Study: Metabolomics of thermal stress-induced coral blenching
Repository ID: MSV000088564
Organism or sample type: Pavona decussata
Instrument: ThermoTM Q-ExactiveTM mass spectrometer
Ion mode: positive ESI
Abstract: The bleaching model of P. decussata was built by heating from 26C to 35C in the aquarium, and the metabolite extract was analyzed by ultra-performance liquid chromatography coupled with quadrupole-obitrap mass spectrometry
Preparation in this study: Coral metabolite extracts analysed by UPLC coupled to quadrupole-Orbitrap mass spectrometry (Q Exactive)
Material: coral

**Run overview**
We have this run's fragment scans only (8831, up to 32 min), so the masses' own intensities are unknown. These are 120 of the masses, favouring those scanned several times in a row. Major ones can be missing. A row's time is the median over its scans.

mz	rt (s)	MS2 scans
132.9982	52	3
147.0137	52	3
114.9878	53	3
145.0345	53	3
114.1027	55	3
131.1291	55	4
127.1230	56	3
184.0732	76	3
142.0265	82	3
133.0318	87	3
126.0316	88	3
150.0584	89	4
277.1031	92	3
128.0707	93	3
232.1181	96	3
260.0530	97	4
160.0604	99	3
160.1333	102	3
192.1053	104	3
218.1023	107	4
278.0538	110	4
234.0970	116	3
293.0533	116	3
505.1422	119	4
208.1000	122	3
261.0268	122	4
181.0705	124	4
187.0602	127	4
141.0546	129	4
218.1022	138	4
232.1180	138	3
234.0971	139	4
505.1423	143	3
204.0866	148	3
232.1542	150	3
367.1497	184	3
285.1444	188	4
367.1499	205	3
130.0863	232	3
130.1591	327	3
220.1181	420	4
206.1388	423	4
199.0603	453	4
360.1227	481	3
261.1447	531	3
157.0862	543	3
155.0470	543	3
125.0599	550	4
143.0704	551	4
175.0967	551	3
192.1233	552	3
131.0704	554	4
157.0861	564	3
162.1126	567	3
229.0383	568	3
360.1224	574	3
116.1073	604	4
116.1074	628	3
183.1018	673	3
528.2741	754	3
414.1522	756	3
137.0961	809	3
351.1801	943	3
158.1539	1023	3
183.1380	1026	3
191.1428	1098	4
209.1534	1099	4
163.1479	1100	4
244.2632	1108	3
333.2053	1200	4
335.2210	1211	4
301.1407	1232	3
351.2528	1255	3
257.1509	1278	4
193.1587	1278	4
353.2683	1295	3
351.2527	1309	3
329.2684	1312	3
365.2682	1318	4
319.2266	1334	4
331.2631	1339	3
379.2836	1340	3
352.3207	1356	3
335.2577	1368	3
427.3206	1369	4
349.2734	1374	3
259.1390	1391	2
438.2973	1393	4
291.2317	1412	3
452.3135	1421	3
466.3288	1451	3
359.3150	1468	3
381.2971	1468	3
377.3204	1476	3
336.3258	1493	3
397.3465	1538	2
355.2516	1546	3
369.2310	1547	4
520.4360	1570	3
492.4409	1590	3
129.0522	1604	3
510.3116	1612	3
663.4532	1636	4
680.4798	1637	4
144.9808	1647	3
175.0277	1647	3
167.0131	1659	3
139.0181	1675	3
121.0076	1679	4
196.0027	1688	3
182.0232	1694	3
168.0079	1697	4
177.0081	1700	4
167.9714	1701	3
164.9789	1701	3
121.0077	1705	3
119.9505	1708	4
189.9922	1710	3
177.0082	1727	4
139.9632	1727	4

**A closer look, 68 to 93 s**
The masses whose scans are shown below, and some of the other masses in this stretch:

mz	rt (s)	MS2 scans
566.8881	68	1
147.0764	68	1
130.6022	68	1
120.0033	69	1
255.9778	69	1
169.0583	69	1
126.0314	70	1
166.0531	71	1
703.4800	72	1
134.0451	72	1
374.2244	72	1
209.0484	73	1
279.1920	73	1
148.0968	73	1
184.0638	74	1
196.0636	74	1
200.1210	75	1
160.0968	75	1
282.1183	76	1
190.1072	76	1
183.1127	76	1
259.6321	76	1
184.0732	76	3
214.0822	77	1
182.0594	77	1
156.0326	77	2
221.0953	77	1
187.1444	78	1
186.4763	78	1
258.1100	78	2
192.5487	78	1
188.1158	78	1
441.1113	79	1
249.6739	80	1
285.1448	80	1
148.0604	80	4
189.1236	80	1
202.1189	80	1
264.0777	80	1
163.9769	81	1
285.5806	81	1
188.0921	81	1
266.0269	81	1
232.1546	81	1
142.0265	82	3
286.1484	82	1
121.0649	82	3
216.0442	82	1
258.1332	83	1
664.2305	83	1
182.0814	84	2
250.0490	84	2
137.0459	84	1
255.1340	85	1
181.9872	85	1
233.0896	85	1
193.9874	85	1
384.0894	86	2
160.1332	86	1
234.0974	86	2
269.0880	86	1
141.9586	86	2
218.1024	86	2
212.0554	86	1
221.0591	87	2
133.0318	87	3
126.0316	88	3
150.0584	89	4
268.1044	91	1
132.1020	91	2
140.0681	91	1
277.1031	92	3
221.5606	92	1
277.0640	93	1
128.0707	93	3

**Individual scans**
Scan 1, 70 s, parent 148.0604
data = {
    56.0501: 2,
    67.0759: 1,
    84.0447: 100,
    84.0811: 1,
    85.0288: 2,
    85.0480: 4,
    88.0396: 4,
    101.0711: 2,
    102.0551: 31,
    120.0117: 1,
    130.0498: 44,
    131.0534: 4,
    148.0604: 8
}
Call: [M+H]+, C5H9NO4, NC(CCC(=O)O)C(=O)O, glutamic acid [level 2].
Peak assignments:
56.0501 C3H6N+ loss of C2H4O4
84.0447 C4H6NO+ loss of CH2O2 + H2O
85.0288 C4H5O2+ loss of CH5NO2
102.0551 C4H8NO2+ loss of CH2O2
130.0498 C5H8NO3+ loss of H2O
148.0604 C5H10NO4+ precursor

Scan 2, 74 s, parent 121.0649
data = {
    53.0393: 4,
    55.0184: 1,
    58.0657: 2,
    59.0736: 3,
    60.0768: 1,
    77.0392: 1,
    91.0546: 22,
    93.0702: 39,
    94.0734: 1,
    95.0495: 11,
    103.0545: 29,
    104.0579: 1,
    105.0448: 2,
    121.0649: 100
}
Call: Composition C8H9O+; not identified further. Estimated probability 1.00.
Peak assignments:
53.0393 C4H5+ loss of C4H4O
91.0546 C7H7+ loss of CH2O
93.0702 C7H9+ loss of CO
95.0495 C6H7O+ loss of C2H2
103.0545 C8H7+ loss of H2O
121.0649 C8H9O+ precursor

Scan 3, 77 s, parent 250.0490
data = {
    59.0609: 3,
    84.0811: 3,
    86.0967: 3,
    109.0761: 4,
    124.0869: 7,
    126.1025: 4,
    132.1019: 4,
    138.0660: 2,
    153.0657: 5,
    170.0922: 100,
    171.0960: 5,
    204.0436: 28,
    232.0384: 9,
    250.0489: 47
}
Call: C7H12N3O5S+; most likely C7H11N3O5S as [M+H]+. No structure assigned. Estimated probability 0.99.
Candidates for C7H11N3O5S [M+H]+, with the chance of each:
Cn1cnc(CC(NS(=O)(=O)O)C(=O)O)c1 (in silico), p=16%
Cn1cncc1CC(NS(=O)(=O)O)C(=O)O (in silico), p=5%
other, p=79%
Peak assignments:
124.0869 C6H10N3+
126.1025 C6H12N3+
153.0657 C7H9N2O2+ loss of H3NO3S
170.0922 C7H12N3O2+ loss of SO3
204.0436 C6H10N3O3S+ loss of CH2O2
232.0384 C7H10N3O4S+ loss of H2O
250.0489 C7H12N3O5S+ precursor

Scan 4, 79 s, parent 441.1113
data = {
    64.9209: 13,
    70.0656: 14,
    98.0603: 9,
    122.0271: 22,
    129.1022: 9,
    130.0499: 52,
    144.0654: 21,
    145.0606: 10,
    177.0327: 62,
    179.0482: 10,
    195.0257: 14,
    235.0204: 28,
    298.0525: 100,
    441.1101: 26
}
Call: Low-mass fragments fit 145.0606 C5H9N2O3+, 144.0654 C6H10NO3+, 130.0499 C5H8NO3+, 129.1022 C6H13N2O+, 98.0603 C5H8NO+, 70.0656 C4H8N+.

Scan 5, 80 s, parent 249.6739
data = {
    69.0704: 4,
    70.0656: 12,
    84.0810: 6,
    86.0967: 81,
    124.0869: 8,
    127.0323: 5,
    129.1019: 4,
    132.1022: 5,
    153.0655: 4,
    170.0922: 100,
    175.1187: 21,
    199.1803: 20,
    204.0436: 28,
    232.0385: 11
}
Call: No confident match or formula.

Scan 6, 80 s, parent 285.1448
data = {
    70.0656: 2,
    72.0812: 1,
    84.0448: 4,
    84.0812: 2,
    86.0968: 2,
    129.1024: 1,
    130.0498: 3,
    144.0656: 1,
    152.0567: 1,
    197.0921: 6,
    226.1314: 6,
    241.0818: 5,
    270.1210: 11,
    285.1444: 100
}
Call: [M+H]+ of C13H20N2O5, probably Palythene, CC=CNC1=C(OC)C(=NCC(=O)O)CC(O)(CO)C1. Estimated probability 0.83.
Peak assignments:
70.0656 C4H8N+
72.0812 C4H10N+
84.0448 C4H6NO+
84.0812 C5H10N+
86.0968 C5H12N+
129.1024 C6H13N2O+
130.0498 C5H8NO3+
144.0656 C6H10NO3+
197.0921 C9H13N2O3+ loss of C4H8O2
226.1314 C11H18N2O3+•
241.0818 C10H13N2O5+ loss of C3H8
270.1210 C12H18N2O5+•
285.1444 C13H21N2O5+ precursor

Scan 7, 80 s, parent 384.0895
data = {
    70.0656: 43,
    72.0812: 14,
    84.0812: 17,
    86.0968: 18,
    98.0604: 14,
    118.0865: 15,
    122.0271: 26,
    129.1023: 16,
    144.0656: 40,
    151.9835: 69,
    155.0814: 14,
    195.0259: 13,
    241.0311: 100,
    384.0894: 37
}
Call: C12H22N3O7S2+; most likely C12H21N3O7S2 as [M+H]+. No structure assigned. A better scan would help confirm this. Estimated probability 0.75.
Candidates for C12H21N3O7S2 [M+H]+, with the chance of each:
CNC(CCC(=O)NC(CSSCC(N)C(=O)O)C(=O)O)C(=O)O (in silico), p=12%
other, p=88%
Peak assignments:
70.0656 C4H8N+
72.0812 C4H10N+
84.0812 C5H10N+
86.0968 C5H12N+
98.0604 C5H8NO+
118.0865 C5H12NO2+
122.0271 C3H8NO2S+
129.1023 C6H13N2O+
144.0656 C6H10NO3+
155.0814 C7H11N2O2+
241.0311 C6H13N2O4S2+
384.0894 C12H22N3O7S2+ precursor

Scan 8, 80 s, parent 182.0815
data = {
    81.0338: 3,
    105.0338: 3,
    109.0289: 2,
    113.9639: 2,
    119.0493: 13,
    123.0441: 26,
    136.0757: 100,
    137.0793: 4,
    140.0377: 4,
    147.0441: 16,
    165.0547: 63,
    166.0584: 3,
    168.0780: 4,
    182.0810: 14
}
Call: Putatively Tyrosine (C9H11NO3, [M+H]+): NC(Cc1ccc(O)cc1)C(=O)O.
Peak assignments:
119.0493 C8H7O+ loss of CH5NO2
123.0441 C7H7O2+ loss of C2H5NO
136.0757 C8H10NO+ loss of CH2O2
147.0441 C9H7O2+ loss of H2O + NH3
165.0547 C9H9O3+ loss of NH3
182.0810 C9H12NO3+ precursor

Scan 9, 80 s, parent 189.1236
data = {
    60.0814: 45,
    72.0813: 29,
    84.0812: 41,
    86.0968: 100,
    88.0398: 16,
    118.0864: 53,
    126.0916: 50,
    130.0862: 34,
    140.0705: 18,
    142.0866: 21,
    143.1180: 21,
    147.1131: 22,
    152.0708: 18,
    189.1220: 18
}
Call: C8H17N2O3+; most likely C8H16N2O3 as [M+H]+. No structure assigned. Estimated probability 0.85.
Candidates for C8H16N2O3 [M+H]+, with the chance of each:
N-alpha-acetyllysine, CC(=O)NC(CCCCN)C(=O)O, p=20%
other, p=80%
Peak assignments:
60.0814 C3H10N+
72.0813 C4H10N+
84.0812 C5H10N+
86.0968 C5H12N+
88.0398 C3H6NO2+
118.0864 C5H12NO2+ loss of C3H5NO
126.0916 C7H12NO+ loss of CH5NO2
130.0862 C6H12NO2+ loss of C2H5NO
140.0705 C7H10NO2+
142.0866 C7H12NO2+ loss of CH5NO
143.1180 C7H15N2O+ loss of CH2O2
147.1131 C6H15N2O2+ loss of C2H2O
189.1220 C8H17N2O3+ precursor

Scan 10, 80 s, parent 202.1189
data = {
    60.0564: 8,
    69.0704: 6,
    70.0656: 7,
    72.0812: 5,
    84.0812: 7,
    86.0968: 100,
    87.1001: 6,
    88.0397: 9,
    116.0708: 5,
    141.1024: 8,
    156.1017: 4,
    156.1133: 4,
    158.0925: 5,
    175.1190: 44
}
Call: Low-mass fragments fit 158.0925 C6H12N3O2+, 141.1024 C7H13N2O+, 88.0397 C3H6NO2+, 86.0968 C5H12N+, 84.0812 C5H10N+, 72.0812 C4H10N+, 70.0656 C4H8N+, 69.0704 C5H9+. Often a marker: 86.0968 (leucine or isoleucine immonium); isomers are possible.

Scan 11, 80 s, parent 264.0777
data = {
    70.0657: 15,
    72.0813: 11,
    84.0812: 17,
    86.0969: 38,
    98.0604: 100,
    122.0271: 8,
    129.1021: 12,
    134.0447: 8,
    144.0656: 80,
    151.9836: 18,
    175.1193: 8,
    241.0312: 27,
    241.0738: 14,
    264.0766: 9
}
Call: Low-mass fragments fit 129.1021 C6H13N2O+, 98.0604 C5H8NO+, 84.0812 C5H10N+, 72.0813 C4H10N+, 70.0657 C4H8N+. Often a marker: 84.0812 (lysine or pipecolate immonium), 70.0657 (proline immonium); isomers are possible.

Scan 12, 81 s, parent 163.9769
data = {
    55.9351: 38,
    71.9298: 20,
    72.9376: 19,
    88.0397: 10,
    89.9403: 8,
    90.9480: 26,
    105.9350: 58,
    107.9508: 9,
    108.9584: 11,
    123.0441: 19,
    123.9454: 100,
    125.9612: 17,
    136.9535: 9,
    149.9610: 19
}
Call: Likely inorganic or metal-containing ion. Estimated probability 0.80.

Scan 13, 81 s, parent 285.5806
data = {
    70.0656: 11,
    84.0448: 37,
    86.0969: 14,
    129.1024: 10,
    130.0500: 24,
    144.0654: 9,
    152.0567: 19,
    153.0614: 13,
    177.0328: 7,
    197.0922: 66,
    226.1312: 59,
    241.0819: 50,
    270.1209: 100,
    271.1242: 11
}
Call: Low-mass fragments fit 84.0448 C4H6NO+, 70.0656 C4H8N+. Often a marker: 84.0448 (glutamate or glutamine fragment); isomers are possible.

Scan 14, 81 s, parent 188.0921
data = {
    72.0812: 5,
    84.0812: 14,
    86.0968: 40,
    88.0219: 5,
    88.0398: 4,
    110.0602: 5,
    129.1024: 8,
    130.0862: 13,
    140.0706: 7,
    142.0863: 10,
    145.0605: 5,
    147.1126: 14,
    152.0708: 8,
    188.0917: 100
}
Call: Composition C8H14NO4+; not identified further. May be an in-source fragment. Estimated probability 0.99.
Peak assignments:
72.0812 C4H10N+
84.0812 C5H10N+
86.0968 C5H12N+
88.0398 C3H6NO2+
110.0602 C6H8NO+ loss of C2H6O3
130.0862 C6H12NO2+ loss of C2H2O2
140.0706 C7H10NO2+ loss of CH4O2
142.0863 C7H12NO2+ loss of CH2O2
152.0708 C8H10NO2+ loss of 2 H2O
188.0917 C8H14NO4+ precursor

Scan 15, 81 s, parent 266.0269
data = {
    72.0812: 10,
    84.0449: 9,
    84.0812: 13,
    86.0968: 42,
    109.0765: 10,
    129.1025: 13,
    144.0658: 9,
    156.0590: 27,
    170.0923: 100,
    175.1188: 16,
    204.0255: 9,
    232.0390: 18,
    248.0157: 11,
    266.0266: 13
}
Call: Precursor loses H2O to 248.0157, H2S to 232.0390. Low-mass fragments fit 84.0449 C4H6NO+. Ranked ion formulas (unconfirmed): C7H12N3O4S2+ 0.09.

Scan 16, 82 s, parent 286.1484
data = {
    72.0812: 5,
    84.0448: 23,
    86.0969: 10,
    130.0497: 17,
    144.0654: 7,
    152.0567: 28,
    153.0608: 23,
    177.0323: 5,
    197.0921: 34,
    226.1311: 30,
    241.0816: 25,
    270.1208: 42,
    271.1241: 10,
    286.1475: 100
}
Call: Low-mass fragments fit 144.0654 C6H10NO3+, 130.0497 C5H8NO3+, 86.0969 C5H12N+, 84.0448 C4H6NO+, 72.0812 C4H10N+. Often a marker: 86.0969 (leucine or isoleucine immonium), 84.0448 (glutamate or glutamine fragment); isomers are possible.

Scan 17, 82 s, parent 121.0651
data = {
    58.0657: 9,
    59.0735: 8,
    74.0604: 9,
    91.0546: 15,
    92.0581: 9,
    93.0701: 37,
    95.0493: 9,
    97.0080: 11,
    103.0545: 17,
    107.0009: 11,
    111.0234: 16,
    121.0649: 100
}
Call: Composition C8H9O+; not identified further. Estimated probability 0.99.
Peak assignments:
91.0546 C7H7+ loss of CH2O
93.0701 C7H9+ loss of CO
95.0493 C6H7O+ loss of C2H2
103.0545 C8H7+ loss of H2O
121.0649 C8H9O+ precursor

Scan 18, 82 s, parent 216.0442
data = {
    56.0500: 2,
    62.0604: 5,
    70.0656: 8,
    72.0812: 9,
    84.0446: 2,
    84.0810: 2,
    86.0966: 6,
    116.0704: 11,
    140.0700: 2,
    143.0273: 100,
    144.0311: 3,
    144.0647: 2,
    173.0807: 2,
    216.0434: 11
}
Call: Tentative composition C7H10N3O3S+. Estimated probability 0.79.
Peak assignments:
70.0656 C4H8N+
72.0812 C4H10N+
116.0704 C5H10NO2+ loss of C2N2OS
143.0273 C5H7N2OS+ loss of C2H3NO2
216.0434 C7H10N3O3S+ precursor

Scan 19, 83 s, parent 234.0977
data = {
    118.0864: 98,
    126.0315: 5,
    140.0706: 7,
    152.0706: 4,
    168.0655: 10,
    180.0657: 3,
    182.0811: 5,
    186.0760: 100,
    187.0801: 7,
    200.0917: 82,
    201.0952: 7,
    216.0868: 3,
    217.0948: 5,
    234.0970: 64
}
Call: Composition C9H16NO6+; not identified further. A better scan would help confirm this. Estimated probability 0.91.
Peak assignments:
118.0864 C5H12NO2+
140.0706 C7H10NO2+ loss of C2H6O4
152.0706 C8H10NO2+
168.0655 C8H10NO3+
186.0760 C8H12NO4+ loss of CH4O2
234.0970 C9H16NO6+ precursor

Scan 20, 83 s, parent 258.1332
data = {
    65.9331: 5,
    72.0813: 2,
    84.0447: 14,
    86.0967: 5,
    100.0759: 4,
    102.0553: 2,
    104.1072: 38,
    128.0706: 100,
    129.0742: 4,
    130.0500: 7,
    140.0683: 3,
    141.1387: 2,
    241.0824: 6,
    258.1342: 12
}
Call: Tentative composition C12H20NO5+. Estimated probability 0.79.
Peak assignments:
84.0447 C4H6NO+
86.0967 C5H12N+
100.0759 C5H10NO+
104.1072 C5H14NO+
128.0706 C6H10NO2+
130.0500 C5H8NO3+
258.1342 C12H20NO5+ precursor

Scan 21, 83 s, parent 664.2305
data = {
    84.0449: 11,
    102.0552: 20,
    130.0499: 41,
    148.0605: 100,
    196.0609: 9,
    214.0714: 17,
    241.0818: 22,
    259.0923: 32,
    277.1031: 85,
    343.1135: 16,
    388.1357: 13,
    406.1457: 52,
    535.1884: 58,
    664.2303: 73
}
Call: C25H38N5O16+; most likely C25H37N5O16 as [M+H]+. No structure assigned. Estimated probability 0.98.
Candidates for C25H37N5O16 [M+H]+, with the chance of each:
gamma-Glu-gamma-Glu-gamma-Glu-gamma-Glu-Glu, NC(CCC(=O)NC(CCC(=O)NC(CCC(=O)NC(CCC(=O)NC(CCC(=O)O)C(=O)O)C(=O)O)C(=O)O)C(=O)O)C(=O)O, p=23%
NC(CCC(=O)NC(CCC(=O)O)C(=O)NC(CCC(=O)NC(CCC(=O)NC(CCC(=O)O)C(=O)O)C(=O)O)C(=O)O)C(=O)O, p=6%
NC(CCC(=O)NC(CCC(=O)NC(CCC(=O)O)C(=O)NC(CCC(=O)NC(CCC(=O)O)C(=O)O)C(=O)O)C(=O)O)C(=O)O, p=4%
NC(CCC(=O)NC(CCC(=O)NC(CCC(=O)O)C(=O)NC(CCC(=O)O)C(=O)NC(CCC(=O)O)C(=O)O)C(=O)O)C(=O)O, p=4%
other, p=63%
Peak assignments:
84.0449 C4H6NO+
102.0552 C4H8NO2+
130.0499 C5H8NO3+
148.0605 C5H10NO4+
196.0609 C9H10NO4+
214.0714 C9H12NO5+
241.0818 C10H13N2O5+
259.0923 C10H15N2O6+
277.1031 C10H17N2O7+
343.1135 C14H19N2O8+
388.1357 C15H22N3O9+
406.1457 C15H24N3O10+
535.1884 C20H31N4O13+
664.2303 C25H38N5O16+ precursor

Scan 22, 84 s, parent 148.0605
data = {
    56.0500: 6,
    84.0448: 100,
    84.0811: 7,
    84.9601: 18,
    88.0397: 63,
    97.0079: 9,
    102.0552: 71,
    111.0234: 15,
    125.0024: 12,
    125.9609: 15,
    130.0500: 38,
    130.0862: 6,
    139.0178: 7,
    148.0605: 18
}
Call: Composition C5H10NO4+; not identified further. Estimated probability 1.00.
Peak assignments:
56.0500 C3H6N+ loss of C2H4O4
84.0448 C4H6NO+ loss of CH2O2 + H2O
88.0397 C3H6NO2+ loss of C2H4O2
102.0552 C4H8NO2+ loss of CH2O2
130.0500 C5H8NO3+ loss of H2O
148.0605 C5H10NO4+ precursor

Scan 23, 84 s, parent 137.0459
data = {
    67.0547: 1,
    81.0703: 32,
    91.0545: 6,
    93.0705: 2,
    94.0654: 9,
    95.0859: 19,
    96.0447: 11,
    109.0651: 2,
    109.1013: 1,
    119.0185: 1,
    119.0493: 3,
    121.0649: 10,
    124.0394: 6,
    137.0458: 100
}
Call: Composition C5H5N4O+; not identified further. A better scan would help confirm this.

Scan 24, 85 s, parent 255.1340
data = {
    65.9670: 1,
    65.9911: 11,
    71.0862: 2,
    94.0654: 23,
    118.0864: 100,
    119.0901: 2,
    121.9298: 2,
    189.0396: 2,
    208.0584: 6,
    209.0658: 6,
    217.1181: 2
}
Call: Ranked ion formulas (unconfirmed): C12H19N2O4+ 0.62. If C12H19N2O4+: peaks explained: 118.0864 C5H12NO2+, 94.0654 C6H8N+.

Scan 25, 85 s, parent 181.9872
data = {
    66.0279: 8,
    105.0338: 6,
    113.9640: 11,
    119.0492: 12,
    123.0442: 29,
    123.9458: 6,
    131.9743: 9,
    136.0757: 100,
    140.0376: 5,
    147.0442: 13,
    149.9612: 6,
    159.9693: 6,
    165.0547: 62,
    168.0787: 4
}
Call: Likely inorganic or metal-containing ion. A better scan would help confirm this. Estimated probability 0.78.

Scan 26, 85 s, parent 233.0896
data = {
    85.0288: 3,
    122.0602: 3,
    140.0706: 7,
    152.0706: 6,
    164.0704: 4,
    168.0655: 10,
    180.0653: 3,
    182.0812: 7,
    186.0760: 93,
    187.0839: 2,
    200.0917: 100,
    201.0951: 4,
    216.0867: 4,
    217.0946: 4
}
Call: Low-mass fragments fit 152.0706 C8H10NO2+, 140.0706 C7H10NO2+.

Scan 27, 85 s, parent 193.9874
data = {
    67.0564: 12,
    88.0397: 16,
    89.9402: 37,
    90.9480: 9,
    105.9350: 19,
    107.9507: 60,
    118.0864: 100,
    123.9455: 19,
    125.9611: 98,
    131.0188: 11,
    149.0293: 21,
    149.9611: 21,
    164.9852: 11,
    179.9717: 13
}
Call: Likely inorganic or metal-containing ion. Estimated probability 0.80.

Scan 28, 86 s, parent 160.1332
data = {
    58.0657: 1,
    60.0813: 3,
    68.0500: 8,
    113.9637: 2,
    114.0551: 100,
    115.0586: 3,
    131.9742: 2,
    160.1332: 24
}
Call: Tentative composition C8H18NO2+. Some main peaks are unassigned, so the spectrum may be mixed.

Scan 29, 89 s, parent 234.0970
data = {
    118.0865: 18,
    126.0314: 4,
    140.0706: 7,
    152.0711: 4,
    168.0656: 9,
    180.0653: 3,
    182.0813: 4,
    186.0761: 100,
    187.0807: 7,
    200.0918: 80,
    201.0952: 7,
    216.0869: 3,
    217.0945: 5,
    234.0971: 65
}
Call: C9H16NO6+; most likely C9H15NO6 as [M+H]+. No structure assigned. Estimated probability 0.76.
Peak assignments:
118.0865 C5H12NO2+
140.0706 C7H10NO2+ loss of C2H6O4
168.0656 C8H10NO3+
186.0761 C8H12NO4+ loss of CH4O2
234.0971 C9H16NO6+ precursor

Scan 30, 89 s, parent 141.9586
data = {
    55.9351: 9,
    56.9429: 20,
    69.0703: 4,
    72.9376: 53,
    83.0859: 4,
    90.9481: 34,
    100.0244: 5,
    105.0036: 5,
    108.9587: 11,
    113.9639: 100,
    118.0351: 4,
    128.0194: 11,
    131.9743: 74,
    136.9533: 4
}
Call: Likely iron adduct ion: FeC3H4NO2+. Estimated probability 0.93.

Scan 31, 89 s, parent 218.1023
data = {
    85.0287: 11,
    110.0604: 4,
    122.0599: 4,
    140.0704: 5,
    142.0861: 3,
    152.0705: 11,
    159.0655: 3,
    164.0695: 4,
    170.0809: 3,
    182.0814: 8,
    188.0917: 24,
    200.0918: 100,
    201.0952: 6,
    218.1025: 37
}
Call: C9H16NO5+; most likely C9H15NO5 as [M+H]+. No structure assigned. Estimated probability 0.72.
Candidates for C9H15NO5 [M+H]+, with the chance of each:
COC1=C(NCO)CC(O)(CO)CC1=O (in silico), p=20%
O=C1CCC2(CO)C(O)C(O)C(O)CN12, p=5%
other, p=75%
Peak assignments:
85.0287 C4H5O2+
110.0604 C6H8NO+
140.0704 C7H10NO2+ loss of C2H6O3
152.0705 C8H10NO2+
182.0814 C9H12NO3+ loss of 2 H2O
188.0917 C8H14NO4+ loss of CH2O
200.0918 C9H14NO4+ loss of H2O
218.1025 C9H16NO5+ precursor

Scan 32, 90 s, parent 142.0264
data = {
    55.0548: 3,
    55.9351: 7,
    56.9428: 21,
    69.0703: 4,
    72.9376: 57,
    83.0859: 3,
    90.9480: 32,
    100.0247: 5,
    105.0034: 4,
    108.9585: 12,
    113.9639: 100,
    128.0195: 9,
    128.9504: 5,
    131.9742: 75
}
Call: Likely inorganic or metal-containing ion. A better scan would help confirm this. Estimated probability 0.78.

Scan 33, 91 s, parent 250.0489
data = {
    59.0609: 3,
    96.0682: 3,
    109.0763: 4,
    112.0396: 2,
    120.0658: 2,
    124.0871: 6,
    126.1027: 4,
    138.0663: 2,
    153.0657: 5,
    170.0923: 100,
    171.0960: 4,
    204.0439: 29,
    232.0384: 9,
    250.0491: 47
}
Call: C7H12N3O5S+; most likely C7H11N3O5S as [M+H]+. No structure assigned. Estimated probability 0.99.
Candidates for C7H11N3O5S [M+H]+, with the chance of each:
Cn1cnc(CC(NS(=O)(=O)O)C(=O)O)c1 (in silico), p=16%
Cn1cncc1CC(NS(=O)(=O)O)C(=O)O (in silico), p=5%
other, p=79%
Peak assignments:
109.0763 C6H9N2+
124.0871 C6H10N3+
126.1027 C6H12N3+
153.0657 C7H9N2O2+ loss of H3NO3S
170.0923 C7H12N3O2+ loss of SO3
204.0439 C6H10N3O3S+ loss of CH2O2
232.0384 C7H10N3O4S+ loss of H2O
250.0491 C7H12N3O5S+ precursor

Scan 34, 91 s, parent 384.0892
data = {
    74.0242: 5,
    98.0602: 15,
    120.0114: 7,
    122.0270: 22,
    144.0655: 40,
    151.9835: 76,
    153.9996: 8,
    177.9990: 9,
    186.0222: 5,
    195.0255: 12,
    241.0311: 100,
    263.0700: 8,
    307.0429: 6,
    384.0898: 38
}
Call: C12H22N3O7S2+; most likely C12H21N3O7S2 as [M+H]+. No structure assigned. Estimated probability 0.99.
Candidates for C12H21N3O7S2 [M+H]+, with the chance of each:
CNC(CCC(=O)NC(CSSCC(N)C(=O)O)C(=O)O)C(=O)O (in silico), p=16%
other, p=84%
Peak assignments:
74.0242 C2H4NO2+
98.0602 C5H8NO+
120.0114 C3H6NO2S+
122.0270 C3H8NO2S+
144.0655 C6H10NO3+
153.9996 C3H8NO2S2+
186.0222 C7H8NO3S+
241.0311 C6H13N2O4S2+
263.0700 C9H15N2O5S+
307.0429 C10H15N2O5S2+ loss of C2H7NO2
384.0898 C12H22N3O7S2+ precursor

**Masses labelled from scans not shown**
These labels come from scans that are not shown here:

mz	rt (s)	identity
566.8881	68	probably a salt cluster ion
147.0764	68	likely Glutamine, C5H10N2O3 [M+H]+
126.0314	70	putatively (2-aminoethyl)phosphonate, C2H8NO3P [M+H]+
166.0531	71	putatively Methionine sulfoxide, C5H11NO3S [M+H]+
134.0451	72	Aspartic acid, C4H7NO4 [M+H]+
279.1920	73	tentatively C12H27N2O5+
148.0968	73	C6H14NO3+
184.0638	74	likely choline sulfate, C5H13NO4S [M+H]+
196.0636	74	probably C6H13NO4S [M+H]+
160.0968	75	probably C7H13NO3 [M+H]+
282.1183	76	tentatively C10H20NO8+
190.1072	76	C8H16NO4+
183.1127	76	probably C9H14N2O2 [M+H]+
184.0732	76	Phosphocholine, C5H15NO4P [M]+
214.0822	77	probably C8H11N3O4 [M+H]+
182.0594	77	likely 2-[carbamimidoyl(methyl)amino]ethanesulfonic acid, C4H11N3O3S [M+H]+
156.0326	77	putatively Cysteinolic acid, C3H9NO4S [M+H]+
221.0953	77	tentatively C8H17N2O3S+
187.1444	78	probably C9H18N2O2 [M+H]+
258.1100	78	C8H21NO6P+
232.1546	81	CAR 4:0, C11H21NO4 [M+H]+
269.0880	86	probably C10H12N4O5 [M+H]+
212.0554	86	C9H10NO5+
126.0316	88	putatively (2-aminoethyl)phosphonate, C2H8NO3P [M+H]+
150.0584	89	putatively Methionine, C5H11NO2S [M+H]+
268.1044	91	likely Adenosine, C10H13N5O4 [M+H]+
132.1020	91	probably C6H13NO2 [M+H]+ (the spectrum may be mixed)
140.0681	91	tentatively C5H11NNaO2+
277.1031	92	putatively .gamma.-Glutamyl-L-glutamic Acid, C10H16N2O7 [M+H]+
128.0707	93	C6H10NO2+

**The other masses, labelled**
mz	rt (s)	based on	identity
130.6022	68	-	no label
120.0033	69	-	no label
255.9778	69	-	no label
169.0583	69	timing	probably [M+Na]+ of the molecule that gives 147.0764 (likely Glutamine)
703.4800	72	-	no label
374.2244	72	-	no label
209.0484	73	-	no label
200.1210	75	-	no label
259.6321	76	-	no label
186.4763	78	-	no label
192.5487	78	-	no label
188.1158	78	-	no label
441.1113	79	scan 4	no label
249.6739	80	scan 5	no label
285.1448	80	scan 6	likely Palythene, C13H20N2O5 [M+H]+
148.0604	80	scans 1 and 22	putatively glutamic acid, C5H9NO4 [M+H]+
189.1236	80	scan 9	probably C8H16N2O3 [M+H]+
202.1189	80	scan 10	no label
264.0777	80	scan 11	no label
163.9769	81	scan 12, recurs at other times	probably an inorganic or metal-containing ion (perhaps background, or a peak's tail)
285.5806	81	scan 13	no label
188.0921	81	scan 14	C8H14NO4+
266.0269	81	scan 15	no label
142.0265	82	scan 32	probably an inorganic or metal-containing ion
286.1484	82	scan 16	no label
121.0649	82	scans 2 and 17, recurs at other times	C8H9O+ (perhaps background, or a peak's tail)
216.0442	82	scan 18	tentatively C7H10N3O3S+
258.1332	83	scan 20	tentatively C12H20NO5+
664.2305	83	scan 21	probably C25H37N5O16 [M+H]+
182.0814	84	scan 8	putatively Tyrosine, C9H11NO3 [M+H]+
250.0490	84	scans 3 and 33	probably C7H11N3O5S [M+H]+
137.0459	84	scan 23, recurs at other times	probably C5H5N4O+ (perhaps background, or a peak's tail)
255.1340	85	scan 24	no label
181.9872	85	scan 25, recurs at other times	probably an inorganic or metal-containing ion (perhaps background, or a peak's tail)
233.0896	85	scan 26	no label
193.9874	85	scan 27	probably an inorganic or metal-containing ion
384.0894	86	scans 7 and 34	probably C12H21N3O7S2 [M+H]+
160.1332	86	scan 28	tentatively C8H18NO2+ (the spectrum may be mixed)
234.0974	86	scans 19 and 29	probably C9H15NO6 [M+H]+
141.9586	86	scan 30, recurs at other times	probably an iron adduct ion (perhaps background, or a peak's tail)
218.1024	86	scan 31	probably C9H15NO5 [M+H]+
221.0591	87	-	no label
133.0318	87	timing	probably [M+H-NH3]+ of the molecule that gives 150.0584 (putatively Methionine)
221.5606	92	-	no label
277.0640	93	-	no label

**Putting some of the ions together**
- At 68 s, 2 masses probably come from one molecule, likely Glutamine (C5H10N2O3): 147.0764 [M+H]+ and 169.0583 [M+Na]+.
- At 89 s, 2 masses probably come from one molecule, putatively Methionine (C5H11NO2S): 150.0584 [M+H]+ and 133.0318 [M+H-NH3]+.